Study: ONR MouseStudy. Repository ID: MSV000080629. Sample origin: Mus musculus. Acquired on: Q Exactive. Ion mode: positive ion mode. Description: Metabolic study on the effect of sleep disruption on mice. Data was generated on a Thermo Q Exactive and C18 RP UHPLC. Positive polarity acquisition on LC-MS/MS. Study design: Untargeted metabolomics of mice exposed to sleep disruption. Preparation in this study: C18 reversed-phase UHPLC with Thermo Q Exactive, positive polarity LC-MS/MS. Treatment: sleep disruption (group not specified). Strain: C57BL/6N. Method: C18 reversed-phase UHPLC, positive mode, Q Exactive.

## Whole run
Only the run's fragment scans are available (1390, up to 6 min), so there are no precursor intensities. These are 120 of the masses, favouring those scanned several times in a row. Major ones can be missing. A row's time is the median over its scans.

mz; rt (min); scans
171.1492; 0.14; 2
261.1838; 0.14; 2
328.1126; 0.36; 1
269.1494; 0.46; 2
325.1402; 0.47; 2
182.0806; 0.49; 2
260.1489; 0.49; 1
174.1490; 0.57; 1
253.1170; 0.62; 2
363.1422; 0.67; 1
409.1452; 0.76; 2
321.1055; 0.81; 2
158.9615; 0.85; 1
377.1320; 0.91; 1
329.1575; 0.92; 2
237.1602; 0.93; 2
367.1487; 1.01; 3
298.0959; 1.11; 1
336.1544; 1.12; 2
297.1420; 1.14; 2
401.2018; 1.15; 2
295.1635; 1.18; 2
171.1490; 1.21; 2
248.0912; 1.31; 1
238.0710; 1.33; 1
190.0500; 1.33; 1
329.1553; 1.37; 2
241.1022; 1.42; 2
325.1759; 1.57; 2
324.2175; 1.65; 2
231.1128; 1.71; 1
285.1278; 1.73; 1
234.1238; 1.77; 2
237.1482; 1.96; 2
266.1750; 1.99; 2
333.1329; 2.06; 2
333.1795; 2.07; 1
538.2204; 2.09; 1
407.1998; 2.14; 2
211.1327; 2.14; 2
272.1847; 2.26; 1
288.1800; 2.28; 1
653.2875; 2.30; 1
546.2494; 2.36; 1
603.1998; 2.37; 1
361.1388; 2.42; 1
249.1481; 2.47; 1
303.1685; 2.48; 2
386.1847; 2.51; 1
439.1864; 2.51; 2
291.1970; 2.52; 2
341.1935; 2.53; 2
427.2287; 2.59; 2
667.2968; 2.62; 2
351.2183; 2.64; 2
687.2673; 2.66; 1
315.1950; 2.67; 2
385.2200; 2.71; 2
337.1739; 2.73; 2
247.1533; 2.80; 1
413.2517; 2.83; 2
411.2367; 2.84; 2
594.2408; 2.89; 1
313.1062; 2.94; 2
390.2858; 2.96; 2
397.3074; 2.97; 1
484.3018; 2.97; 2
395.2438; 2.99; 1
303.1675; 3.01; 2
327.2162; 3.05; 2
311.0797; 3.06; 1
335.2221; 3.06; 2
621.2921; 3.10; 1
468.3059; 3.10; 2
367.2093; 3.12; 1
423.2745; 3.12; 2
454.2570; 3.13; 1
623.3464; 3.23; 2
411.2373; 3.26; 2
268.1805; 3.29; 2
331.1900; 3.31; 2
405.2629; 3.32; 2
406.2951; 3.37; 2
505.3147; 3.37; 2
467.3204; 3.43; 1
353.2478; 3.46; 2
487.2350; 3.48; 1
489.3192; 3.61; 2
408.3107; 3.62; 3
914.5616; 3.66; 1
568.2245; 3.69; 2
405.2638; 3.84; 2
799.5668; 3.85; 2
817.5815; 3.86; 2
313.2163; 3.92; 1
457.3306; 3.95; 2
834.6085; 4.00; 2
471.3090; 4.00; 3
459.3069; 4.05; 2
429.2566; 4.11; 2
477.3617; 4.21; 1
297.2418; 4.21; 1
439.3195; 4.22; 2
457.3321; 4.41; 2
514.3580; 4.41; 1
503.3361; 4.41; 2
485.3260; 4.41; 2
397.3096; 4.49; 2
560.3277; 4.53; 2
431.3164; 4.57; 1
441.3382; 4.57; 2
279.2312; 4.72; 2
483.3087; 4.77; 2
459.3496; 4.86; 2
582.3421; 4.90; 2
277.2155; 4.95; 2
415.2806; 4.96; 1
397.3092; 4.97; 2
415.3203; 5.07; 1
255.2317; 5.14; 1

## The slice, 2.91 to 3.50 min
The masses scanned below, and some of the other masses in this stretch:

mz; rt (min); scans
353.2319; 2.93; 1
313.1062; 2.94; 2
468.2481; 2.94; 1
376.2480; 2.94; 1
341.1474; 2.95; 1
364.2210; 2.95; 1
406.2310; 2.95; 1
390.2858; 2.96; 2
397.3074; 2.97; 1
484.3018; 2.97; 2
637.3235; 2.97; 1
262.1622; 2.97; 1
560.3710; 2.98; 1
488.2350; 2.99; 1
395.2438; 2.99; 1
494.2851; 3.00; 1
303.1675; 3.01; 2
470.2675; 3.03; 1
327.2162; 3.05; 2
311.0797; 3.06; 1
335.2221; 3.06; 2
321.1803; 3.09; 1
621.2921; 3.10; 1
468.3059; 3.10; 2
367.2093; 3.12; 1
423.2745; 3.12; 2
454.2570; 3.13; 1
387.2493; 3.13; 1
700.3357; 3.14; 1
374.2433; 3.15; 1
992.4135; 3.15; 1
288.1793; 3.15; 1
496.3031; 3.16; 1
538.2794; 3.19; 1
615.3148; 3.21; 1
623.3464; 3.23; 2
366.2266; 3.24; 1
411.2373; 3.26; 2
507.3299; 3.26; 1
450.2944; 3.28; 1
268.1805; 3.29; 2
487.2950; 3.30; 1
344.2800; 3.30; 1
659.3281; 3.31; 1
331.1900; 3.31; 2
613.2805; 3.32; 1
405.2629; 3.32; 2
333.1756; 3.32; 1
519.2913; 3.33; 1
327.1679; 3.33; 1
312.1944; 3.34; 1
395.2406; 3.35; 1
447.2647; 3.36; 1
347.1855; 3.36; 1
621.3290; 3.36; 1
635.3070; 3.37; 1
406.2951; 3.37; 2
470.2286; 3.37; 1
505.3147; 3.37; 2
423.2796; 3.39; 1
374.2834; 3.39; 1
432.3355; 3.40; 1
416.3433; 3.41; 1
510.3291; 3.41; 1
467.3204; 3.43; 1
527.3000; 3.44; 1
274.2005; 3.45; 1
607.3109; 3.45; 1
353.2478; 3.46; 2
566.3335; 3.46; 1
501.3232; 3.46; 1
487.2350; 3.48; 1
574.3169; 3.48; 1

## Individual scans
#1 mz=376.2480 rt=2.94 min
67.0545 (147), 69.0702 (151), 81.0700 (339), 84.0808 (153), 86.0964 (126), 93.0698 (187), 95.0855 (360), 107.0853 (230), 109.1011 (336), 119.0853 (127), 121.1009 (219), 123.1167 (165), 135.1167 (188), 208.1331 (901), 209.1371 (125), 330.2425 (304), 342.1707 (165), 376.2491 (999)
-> Ion formula C22H34NO4+; adduct and structure open. (p = 0.98).
Peak formulas, by exact mass: 67.0545 C5H7+; 69.0702 C5H9+; 81.0700 C6H9+; 84.0808 C5H10N+; 86.0964 C5H12N+; 93.0698 C7H9+; 95.0855 C7H11+; 107.0853 C8H11+; 109.1011 C8H13+; 119.0853 C9H11+; 123.1167 C9H15+; 135.1167 C10H15+; 208.1331 C12H18NO2+; 330.2425 C21H32NO2+; 376.2491 precursor

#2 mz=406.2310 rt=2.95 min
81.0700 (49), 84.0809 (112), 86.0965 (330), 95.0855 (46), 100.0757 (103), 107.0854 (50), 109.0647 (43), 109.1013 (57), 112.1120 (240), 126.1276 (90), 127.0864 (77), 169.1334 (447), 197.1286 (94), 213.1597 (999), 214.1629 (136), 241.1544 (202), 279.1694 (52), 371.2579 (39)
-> Likely formula C21H31N3O5 ([M+H]+, ion C21H32N3O5+). (p = 0.94).
Peak formulas, by exact mass: 81.0700 C6H9+; 84.0809 C5H10N+; 86.0965 C5H12N+; 95.0855 C7H11+; 100.0757 C5H10NO+; 107.0854 C8H11+; 109.0647 C7H9O+; 109.1013 C8H13+; 112.1120 C7H14N+; 126.1276 C8H16N+; 127.0864 C6H11N2O+; 169.1334 C9H17N2O+; 197.1286 C10H17N2O2+; 213.1597 C11H21N2O2+; 241.1544 C12H21N2O3+; 279.1694 C15H23N2O3+

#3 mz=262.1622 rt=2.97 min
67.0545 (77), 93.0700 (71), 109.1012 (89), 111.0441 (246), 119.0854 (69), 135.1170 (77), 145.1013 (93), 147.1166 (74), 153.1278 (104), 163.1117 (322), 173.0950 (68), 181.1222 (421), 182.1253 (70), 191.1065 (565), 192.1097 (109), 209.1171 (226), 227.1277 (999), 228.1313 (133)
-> Small ions: 147.1166 C11H15+, 145.1013 C11H13+, 135.1170 C10H15+, 119.0854 C9H11+, 109.1012 C8H13+, 93.0700 C7H9+, 67.0545 C5H7+.

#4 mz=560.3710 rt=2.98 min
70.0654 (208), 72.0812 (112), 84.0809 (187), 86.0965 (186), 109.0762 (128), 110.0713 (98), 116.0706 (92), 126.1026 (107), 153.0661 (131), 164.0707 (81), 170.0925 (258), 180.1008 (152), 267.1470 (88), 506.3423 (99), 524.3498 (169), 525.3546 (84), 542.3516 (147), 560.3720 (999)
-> Precursor loses 2 H2O to 524.3498. Small ions: 116.0706 C5H10NO2+, 109.0762 C6H9N2+, 86.0965 C5H12N+, 84.0809 C5H10N+, 72.0812 C4H10N+, 70.0654 C4H8N+. Often a marker: 84.0809 (lysine or pipecolate immonium), 70.0654 (proline immonium); isomers are possible.

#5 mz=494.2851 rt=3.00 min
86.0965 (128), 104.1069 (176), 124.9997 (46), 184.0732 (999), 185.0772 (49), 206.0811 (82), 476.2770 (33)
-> Likely formula C23H44NO8P ([M+H]+, ion C23H45NO8P+). (p = 0.75). Class: Glycerophospholipids.
Peak formulas, by exact mass: 86.0965 C5H12N+; 104.1069 C5H14NO+; 124.9997 C2H6O4P+; 184.0732 C5H15NO4P+; 206.0811 C11H12NO3+

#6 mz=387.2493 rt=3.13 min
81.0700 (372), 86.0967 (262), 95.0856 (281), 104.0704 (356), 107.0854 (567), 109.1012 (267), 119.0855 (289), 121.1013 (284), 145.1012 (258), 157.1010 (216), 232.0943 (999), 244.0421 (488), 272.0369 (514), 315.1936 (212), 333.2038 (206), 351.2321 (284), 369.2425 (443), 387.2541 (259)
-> Small ions: 157.1010 C12H13+, 145.1012 C11H13+, 119.0855 C9H11+, 109.1012 C8H13+, 107.0854 C8H11+, 104.0704 C4H10NO2+, 95.0856 C7H11+, 86.0967 C5H12N+, 81.0700 C6H9+. Often a marker: 86.0967 (leucine or isoleucine immonium); isomers are possible.

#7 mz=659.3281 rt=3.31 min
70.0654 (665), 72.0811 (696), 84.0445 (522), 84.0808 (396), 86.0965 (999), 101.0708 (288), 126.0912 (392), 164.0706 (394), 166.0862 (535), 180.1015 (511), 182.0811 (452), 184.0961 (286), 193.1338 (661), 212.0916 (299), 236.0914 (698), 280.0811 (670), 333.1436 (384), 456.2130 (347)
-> Tentative composition C33H47N4O10+. (p = 0.50).
Peak formulas, by exact mass: 70.0654 C4H8N+; 72.0811 C4H10N+; 84.0445 C4H6NO+; 84.0808 C5H10N+; 86.0965 C5H12N+; 101.0708 C4H9N2O+; 126.0912 C7H12NO+; 164.0706 C9H10NO2+; 166.0862 C9H12NO2+; 180.1015 C10H14NO2+; 182.0811 C9H12NO3+; 184.0961 C9H14NO3+; 193.1338 C11H17N2O+; 212.0916 C10H14NO4+; 236.0914 C12H14NO4+; 280.0811 C13H14NO6+; 333.1436 C17H21N2O5+; 456.2130 C24H30N3O6+

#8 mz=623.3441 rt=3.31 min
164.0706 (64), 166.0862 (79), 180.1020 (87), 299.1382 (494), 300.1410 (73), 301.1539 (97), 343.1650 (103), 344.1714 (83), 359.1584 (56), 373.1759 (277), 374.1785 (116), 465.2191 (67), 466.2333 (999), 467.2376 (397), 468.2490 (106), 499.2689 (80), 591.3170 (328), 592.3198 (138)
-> Tentative composition C34H47N4O7+. This scan alone may not settle the call. (p = 0.67).
Peak formulas, by exact mass: 164.0706 C9H10NO2+; 166.0862 C9H12NO2+; 180.1020 C10H14NO2+; 299.1382 C17H19N2O3+; 301.1539 C17H21N2O3+; 343.1650 C19H23N2O4+; 344.1714 C16H26NO7+; 359.1584 C19H23N2O5+; 373.1759 C20H25N2O5+; 466.2333 C26H32N3O5+; 468.2490 C26H34N3O5+; 499.2689 C29H39O7+; 591.3170 C33H43N4O6+

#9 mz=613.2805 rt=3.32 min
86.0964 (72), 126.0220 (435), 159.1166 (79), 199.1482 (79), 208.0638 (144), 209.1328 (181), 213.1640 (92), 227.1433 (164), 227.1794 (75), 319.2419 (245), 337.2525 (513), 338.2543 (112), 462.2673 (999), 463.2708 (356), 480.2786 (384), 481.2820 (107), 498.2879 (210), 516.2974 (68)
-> [M+NH4]+ of C26H45NO10S2; a weak lead is 3-Sulfocholyltaurine, CC(CCC(=O)NCCS(=O)(=O)O)C1CCC2C3C(O)CC4CC(OS(=O)(=O)O)CCC4(C)C3CC(O)C12C or something close to it. (p = 0.52).
Peak formulas, by exact mass: 86.0964 C5H12N+; 126.0220 C2H8NO3S+; 159.1166 C12H15+; 199.1482 C15H19+; 208.0638 C7H14NO4S+; 213.1640 C16H21+; 227.1433 C16H19O+; 227.1794 C17H23+; 462.2673 C22H40NO9+; 516.2974 C26H46NO7S+
Ranked candidates for C26H45NO10S2 [M+NH4]+: 3-Sulfocholyltaurine, CC(CCC(=O)NCCS(=O)(=O)O)C1CCC2C3C(O)CC4CC(OS(=O)(=O)O)CCC4(C)C3CC(O)C12C, p=0.28; CC(CCC(=O)NCCS(=O)(=O)O)C1CCC2C3C(OS(=O)(=O)O)CC4CC(O)CCC4(C)C3CC(O)C12C, p=0.14; CC(CCC(=O)NCCS(=O)(=O)O)C1CCC2C3C(O)CC4CC(O)CCC4(C)C3CC(OS(=O)(=O)O)C12C (in silico), p=0.03; something else, p=0.55

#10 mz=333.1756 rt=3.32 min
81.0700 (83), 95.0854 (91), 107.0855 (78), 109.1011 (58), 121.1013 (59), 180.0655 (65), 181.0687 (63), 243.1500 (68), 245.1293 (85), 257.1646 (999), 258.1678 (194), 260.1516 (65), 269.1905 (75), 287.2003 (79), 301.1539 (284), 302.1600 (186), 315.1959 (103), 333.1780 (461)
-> Small ions: 109.1011 C8H13+, 107.0855 C8H11+, 95.0854 C7H11+, 81.0700 C6H9+.

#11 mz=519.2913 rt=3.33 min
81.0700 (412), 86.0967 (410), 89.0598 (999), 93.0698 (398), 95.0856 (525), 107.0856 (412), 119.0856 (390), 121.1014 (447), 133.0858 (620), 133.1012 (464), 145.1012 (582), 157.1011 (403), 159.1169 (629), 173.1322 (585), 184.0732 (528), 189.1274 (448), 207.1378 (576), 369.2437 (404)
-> Small ions: 173.1322 C13H17+, 159.1169 C12H15+, 157.1011 C12H13+, 145.1012 C11H13+, 119.0856 C9H11+, 107.0856 C8H11+, 95.0856 C7H11+, 93.0698 C7H9+, 89.0598 C4H9O2+, 86.0967 C5H12N+, 81.0700 C6H9+. Often a marker: 89.0598 (polyethylene glycol unit); isomers are possible. Formula candidates: C24H43N2O10+ 0.17; C25H47N2O5S2+ 0.09.

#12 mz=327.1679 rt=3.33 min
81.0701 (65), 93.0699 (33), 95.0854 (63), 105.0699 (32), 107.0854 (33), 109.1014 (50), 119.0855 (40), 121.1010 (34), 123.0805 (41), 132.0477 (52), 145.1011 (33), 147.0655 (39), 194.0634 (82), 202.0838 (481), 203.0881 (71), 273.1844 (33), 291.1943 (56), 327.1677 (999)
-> Small ions: 145.1011 C11H13+, 119.0855 C9H11+, 109.1014 C8H13+, 107.0854 C8H11+, 105.0699 C8H9+, 95.0854 C7H11+, 93.0699 C7H9+, 81.0701 C6H9+.

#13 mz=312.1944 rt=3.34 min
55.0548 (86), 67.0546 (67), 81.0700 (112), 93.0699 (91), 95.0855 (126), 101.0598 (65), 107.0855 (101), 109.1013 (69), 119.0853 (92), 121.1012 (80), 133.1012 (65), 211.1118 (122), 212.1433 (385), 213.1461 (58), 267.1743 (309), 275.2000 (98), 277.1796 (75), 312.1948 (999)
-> Precursor loses CH3NO to 267.1743. Small ions: 119.0853 C9H11+, 109.1013 C8H13+, 107.0855 C8H11+, 95.0855 C7H11+, 93.0699 C7H9+, 81.0700 C6H9+, 67.0546 C5H7+, 55.0548 C4H7+. Formula candidates: C20H26NO2+ 0.40.

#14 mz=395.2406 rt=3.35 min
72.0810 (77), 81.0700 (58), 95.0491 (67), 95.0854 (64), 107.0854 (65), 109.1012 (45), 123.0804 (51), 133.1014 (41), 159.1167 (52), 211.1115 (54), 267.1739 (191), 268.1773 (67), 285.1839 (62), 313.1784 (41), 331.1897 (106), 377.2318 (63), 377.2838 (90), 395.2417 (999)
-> Precursor loses H2O to 377.2318. Small ions: 159.1167 C12H15+, 109.1012 C8H13+, 107.0854 C8H11+, 95.0854 C7H11+, 81.0700 C6H9+, 72.0810 C4H10N+.

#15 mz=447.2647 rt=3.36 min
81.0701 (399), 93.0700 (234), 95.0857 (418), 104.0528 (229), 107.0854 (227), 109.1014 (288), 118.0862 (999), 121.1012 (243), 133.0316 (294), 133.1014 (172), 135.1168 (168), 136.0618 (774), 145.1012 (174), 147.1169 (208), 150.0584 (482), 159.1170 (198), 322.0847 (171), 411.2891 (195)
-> Precursor loses HCl to 411.2891. Small ions: 159.1170 C12H15+, 147.1169 C11H15+, 145.1012 C11H13+, 135.1168 C10H15+, 118.0862 C5H12NO2+, 109.1014 C8H13+, 107.0854 C8H11+, 95.0857 C7H11+, 93.0700 C7H9+, 81.0701 C6H9+.

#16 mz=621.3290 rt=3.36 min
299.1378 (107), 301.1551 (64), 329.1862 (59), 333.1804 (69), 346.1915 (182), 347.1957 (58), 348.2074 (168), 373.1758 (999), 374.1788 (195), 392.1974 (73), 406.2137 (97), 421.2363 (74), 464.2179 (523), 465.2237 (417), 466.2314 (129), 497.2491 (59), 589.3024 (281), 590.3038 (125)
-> Tentative composition C34H45N4O7+. (p = 0.74).
Peak formulas, by exact mass: 299.1378 C17H19N2O3+; 301.1551 C17H21N2O3+; 329.1862 C19H25N2O3+; 333.1804 C18H25N2O4+; 346.1915 C22H24N3O+; 348.2074 C22H26N3O+; 373.1758 C20H25N2O5+; 392.1974 C23H26N3O3+; 421.2363 C27H33O4+; 464.2179 C26H30N3O5+; 465.2237 C26H31N3O5+•; 466.2314 C26H32N3O5+; 589.3024 C33H41N4O6+

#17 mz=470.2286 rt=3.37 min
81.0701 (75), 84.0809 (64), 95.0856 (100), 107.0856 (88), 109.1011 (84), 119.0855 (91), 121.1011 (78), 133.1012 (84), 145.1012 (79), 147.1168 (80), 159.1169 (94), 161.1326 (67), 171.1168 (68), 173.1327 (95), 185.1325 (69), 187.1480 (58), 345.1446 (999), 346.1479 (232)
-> Small ions: 173.1327 C13H17+, 171.1168 C13H15+, 161.1326 C12H17+, 159.1169 C12H15+, 147.1168 C11H15+, 145.1012 C11H13+, 119.0855 C9H11+, 109.1011 C8H13+, 107.0856 C8H11+, 95.0856 C7H11+, 84.0809 C5H10N+, 81.0701 C6H9+. Formula candidates: C25H32N3O6+ 0.28.

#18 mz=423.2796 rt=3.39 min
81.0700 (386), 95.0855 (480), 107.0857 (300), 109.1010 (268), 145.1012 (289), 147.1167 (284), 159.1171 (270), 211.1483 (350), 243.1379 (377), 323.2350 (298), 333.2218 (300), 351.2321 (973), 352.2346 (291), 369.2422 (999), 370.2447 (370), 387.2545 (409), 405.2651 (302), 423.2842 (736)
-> Small ions: 159.1171 C12H15+, 147.1167 C11H15+, 145.1012 C11H13+, 109.1010 C8H13+, 107.0857 C8H11+, 95.0855 C7H11+, 81.0700 C6H9+.

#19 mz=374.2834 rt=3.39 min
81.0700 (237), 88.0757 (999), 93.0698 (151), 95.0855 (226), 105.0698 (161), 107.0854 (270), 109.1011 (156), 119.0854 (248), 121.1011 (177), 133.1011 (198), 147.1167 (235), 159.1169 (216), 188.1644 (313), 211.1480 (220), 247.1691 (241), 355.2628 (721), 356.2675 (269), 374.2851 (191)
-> Small ions: 159.1169 C12H15+, 147.1167 C11H15+, 119.0854 C9H11+, 109.1011 C8H13+, 107.0854 C8H11+, 105.0698 C8H9+, 95.0855 C7H11+, 93.0698 C7H9+, 88.0757 C4H10NO+, 81.0700 C6H9+.

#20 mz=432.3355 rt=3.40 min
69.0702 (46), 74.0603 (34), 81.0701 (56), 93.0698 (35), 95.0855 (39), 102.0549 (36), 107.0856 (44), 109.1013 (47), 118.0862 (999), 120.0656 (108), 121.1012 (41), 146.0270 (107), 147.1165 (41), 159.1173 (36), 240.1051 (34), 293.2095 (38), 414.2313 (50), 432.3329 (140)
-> Small ions: 120.0656 C4H10NO3+, 118.0862 C5H12NO2+, 81.0701 C6H9+.

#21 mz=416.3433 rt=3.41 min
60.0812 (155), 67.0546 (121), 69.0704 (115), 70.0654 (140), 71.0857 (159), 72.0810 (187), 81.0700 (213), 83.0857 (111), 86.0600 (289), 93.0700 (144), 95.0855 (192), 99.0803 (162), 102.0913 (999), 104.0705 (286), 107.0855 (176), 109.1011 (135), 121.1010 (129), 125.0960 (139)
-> Small ions: 109.1011 C8H13+, 107.0855 C8H11+, 104.0705 C4H10NO2+, 95.0855 C7H11+, 93.0700 C7H9+, 86.0600 C4H8NO+, 83.0857 C6H11+, 81.0700 C6H9+, 72.0810 C4H10N+, 71.0857 C5H11+, 70.0654 C4H8N+, 69.0704 C5H9+, 67.0546 C5H7+, 60.0812 C3H10N+.

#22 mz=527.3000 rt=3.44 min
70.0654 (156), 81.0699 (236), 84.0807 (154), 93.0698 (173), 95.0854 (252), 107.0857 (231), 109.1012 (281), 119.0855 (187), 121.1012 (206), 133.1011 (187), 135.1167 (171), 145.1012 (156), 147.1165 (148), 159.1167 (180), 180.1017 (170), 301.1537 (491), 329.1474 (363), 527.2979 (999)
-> Small ions: 159.1167 C12H15+, 147.1165 C11H15+, 145.1012 C11H13+, 135.1167 C10H15+, 119.0855 C9H11+, 109.1012 C8H13+, 107.0857 C8H11+, 95.0854 C7H11+, 93.0698 C7H9+, 84.0807 C5H10N+, 81.0699 C6H9+, 70.0654 C4H8N+. Often a marker: 84.0807 (lysine or pipecolate immonium), 70.0654 (proline immonium); isomers are possible.

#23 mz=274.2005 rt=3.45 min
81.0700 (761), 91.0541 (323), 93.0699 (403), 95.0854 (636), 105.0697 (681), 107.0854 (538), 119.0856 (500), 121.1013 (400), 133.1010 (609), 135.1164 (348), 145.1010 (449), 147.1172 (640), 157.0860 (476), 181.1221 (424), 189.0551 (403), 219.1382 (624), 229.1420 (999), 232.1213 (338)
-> Likely formula C14H24O4 ([M+NH4]+, ion C14H28NO4+). (p = 0.77).
Peak formulas, by exact mass: 81.0700 C6H9+; 91.0541 C7H7+; 93.0699 C7H9+; 95.0854 C7H11+; 105.0697 C8H9+; 107.0854 C8H11+; 119.0856 C9H11+; 135.1164 C10H15+; 145.1010 C11H13+; 147.1172 C11H15+; 157.0860 C8H13O3+; 181.1221 C11H17O2+; 229.1420 C12H21O4+

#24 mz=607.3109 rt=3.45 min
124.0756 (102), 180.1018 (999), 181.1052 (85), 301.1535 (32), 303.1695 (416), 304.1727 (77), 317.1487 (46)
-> Tentative composition C33H43N4O7+. (p = 0.89).
Peak formulas, by exact mass: 124.0756 C7H10NO+; 180.1018 C10H14NO2+; 303.1695 C17H23N2O3+; 317.1487 C17H21N2O4+

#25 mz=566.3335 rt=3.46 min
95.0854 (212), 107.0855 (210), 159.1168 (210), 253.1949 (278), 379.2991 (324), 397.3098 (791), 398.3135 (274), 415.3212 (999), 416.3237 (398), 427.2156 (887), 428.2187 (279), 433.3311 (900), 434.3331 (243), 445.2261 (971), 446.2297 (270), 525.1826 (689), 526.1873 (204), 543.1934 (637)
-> Ion formula C27H52NO9S+; adduct and structure open. This scan alone may not settle the call.

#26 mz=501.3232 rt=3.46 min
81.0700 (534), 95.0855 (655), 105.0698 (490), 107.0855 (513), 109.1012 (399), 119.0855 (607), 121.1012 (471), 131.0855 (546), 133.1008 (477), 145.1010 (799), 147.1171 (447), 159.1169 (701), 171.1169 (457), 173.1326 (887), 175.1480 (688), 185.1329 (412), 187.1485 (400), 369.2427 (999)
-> Small ions: 173.1326 C13H17+, 171.1169 C13H15+, 159.1169 C12H15+, 147.1171 C11H15+, 145.1010 C11H13+, 131.0855 C10H11+, 119.0855 C9H11+, 109.1012 C8H13+, 107.0855 C8H11+, 105.0698 C8H9+, 95.0855 C7H11+, 81.0700 C6H9+.

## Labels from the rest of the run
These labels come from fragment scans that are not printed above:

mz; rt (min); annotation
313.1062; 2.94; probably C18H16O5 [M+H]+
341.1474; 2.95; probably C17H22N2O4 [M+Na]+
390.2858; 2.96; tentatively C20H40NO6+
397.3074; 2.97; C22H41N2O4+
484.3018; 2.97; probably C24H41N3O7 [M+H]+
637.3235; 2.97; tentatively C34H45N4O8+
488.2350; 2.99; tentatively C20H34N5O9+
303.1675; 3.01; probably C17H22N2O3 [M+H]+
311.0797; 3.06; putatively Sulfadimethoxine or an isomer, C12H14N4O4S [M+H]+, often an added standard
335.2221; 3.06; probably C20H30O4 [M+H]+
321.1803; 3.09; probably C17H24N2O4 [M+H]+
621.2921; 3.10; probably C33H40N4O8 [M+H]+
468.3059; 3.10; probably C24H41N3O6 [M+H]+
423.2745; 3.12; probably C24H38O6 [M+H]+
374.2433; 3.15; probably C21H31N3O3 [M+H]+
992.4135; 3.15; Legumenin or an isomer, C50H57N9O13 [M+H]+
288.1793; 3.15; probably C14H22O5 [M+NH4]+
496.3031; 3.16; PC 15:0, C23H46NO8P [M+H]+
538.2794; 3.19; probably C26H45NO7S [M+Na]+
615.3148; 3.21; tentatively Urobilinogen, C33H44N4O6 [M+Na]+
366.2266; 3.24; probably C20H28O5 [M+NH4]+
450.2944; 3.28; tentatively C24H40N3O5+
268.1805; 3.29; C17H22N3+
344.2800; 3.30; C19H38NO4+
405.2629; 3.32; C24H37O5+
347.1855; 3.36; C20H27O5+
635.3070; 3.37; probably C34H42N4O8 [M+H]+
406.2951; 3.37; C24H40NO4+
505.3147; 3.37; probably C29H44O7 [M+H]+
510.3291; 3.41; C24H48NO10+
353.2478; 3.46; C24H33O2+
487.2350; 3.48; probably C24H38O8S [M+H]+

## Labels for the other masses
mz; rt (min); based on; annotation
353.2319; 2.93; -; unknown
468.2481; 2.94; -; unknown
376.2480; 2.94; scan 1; C22H34NO4+
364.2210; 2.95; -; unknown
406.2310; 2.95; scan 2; probably C21H31N3O5 [M+H]+
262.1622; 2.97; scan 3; unknown
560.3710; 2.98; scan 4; unknown
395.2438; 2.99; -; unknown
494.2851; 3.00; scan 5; probably C23H44NO8P [M+H]+
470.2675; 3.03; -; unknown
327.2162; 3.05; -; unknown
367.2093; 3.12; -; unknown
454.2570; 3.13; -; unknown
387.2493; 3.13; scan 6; unknown
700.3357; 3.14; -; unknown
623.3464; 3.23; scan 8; tentatively C34H47N4O7+
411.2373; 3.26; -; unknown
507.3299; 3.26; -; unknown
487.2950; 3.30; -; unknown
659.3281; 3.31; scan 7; tentatively C33H47N4O10+
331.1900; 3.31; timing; probably [M+H-H2O]+ of the molecule that gives 366.2266 (C20H28O5)
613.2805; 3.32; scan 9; tentatively 3-Sulfocholyltaurine or an isomer, C26H45NO10S2 [M+NH4]+
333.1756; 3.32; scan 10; unknown
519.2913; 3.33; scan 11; unknown
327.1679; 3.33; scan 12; unknown
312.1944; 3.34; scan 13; unknown
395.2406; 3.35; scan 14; unknown
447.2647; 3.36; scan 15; unknown
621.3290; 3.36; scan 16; tentatively C34H45N4O7+
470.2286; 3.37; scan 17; unknown
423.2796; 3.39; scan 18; unknown
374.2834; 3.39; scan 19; unknown
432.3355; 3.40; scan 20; unknown
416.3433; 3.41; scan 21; unknown
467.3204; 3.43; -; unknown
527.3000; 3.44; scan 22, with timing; probably [M+Na]+ of the molecule that gives 505.3147 (C29H44O7)
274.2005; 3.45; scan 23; probably C14H24O4 [M+NH4]+
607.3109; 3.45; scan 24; tentatively C33H43N4O7+
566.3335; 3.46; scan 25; probably C27H52NO9S+
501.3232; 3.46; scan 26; unknown
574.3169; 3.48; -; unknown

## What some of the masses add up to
- At 3.24 min, 2 masses probably come from one molecule, C20H28O5: 366.2266 [M+NH4]+ and 331.1900 [M+H-H2O]+.
- At 3.37 min, 2 masses probably come from one molecule, C29H44O7: 505.3147 [M+H]+ and 527.3000 [M+Na]+.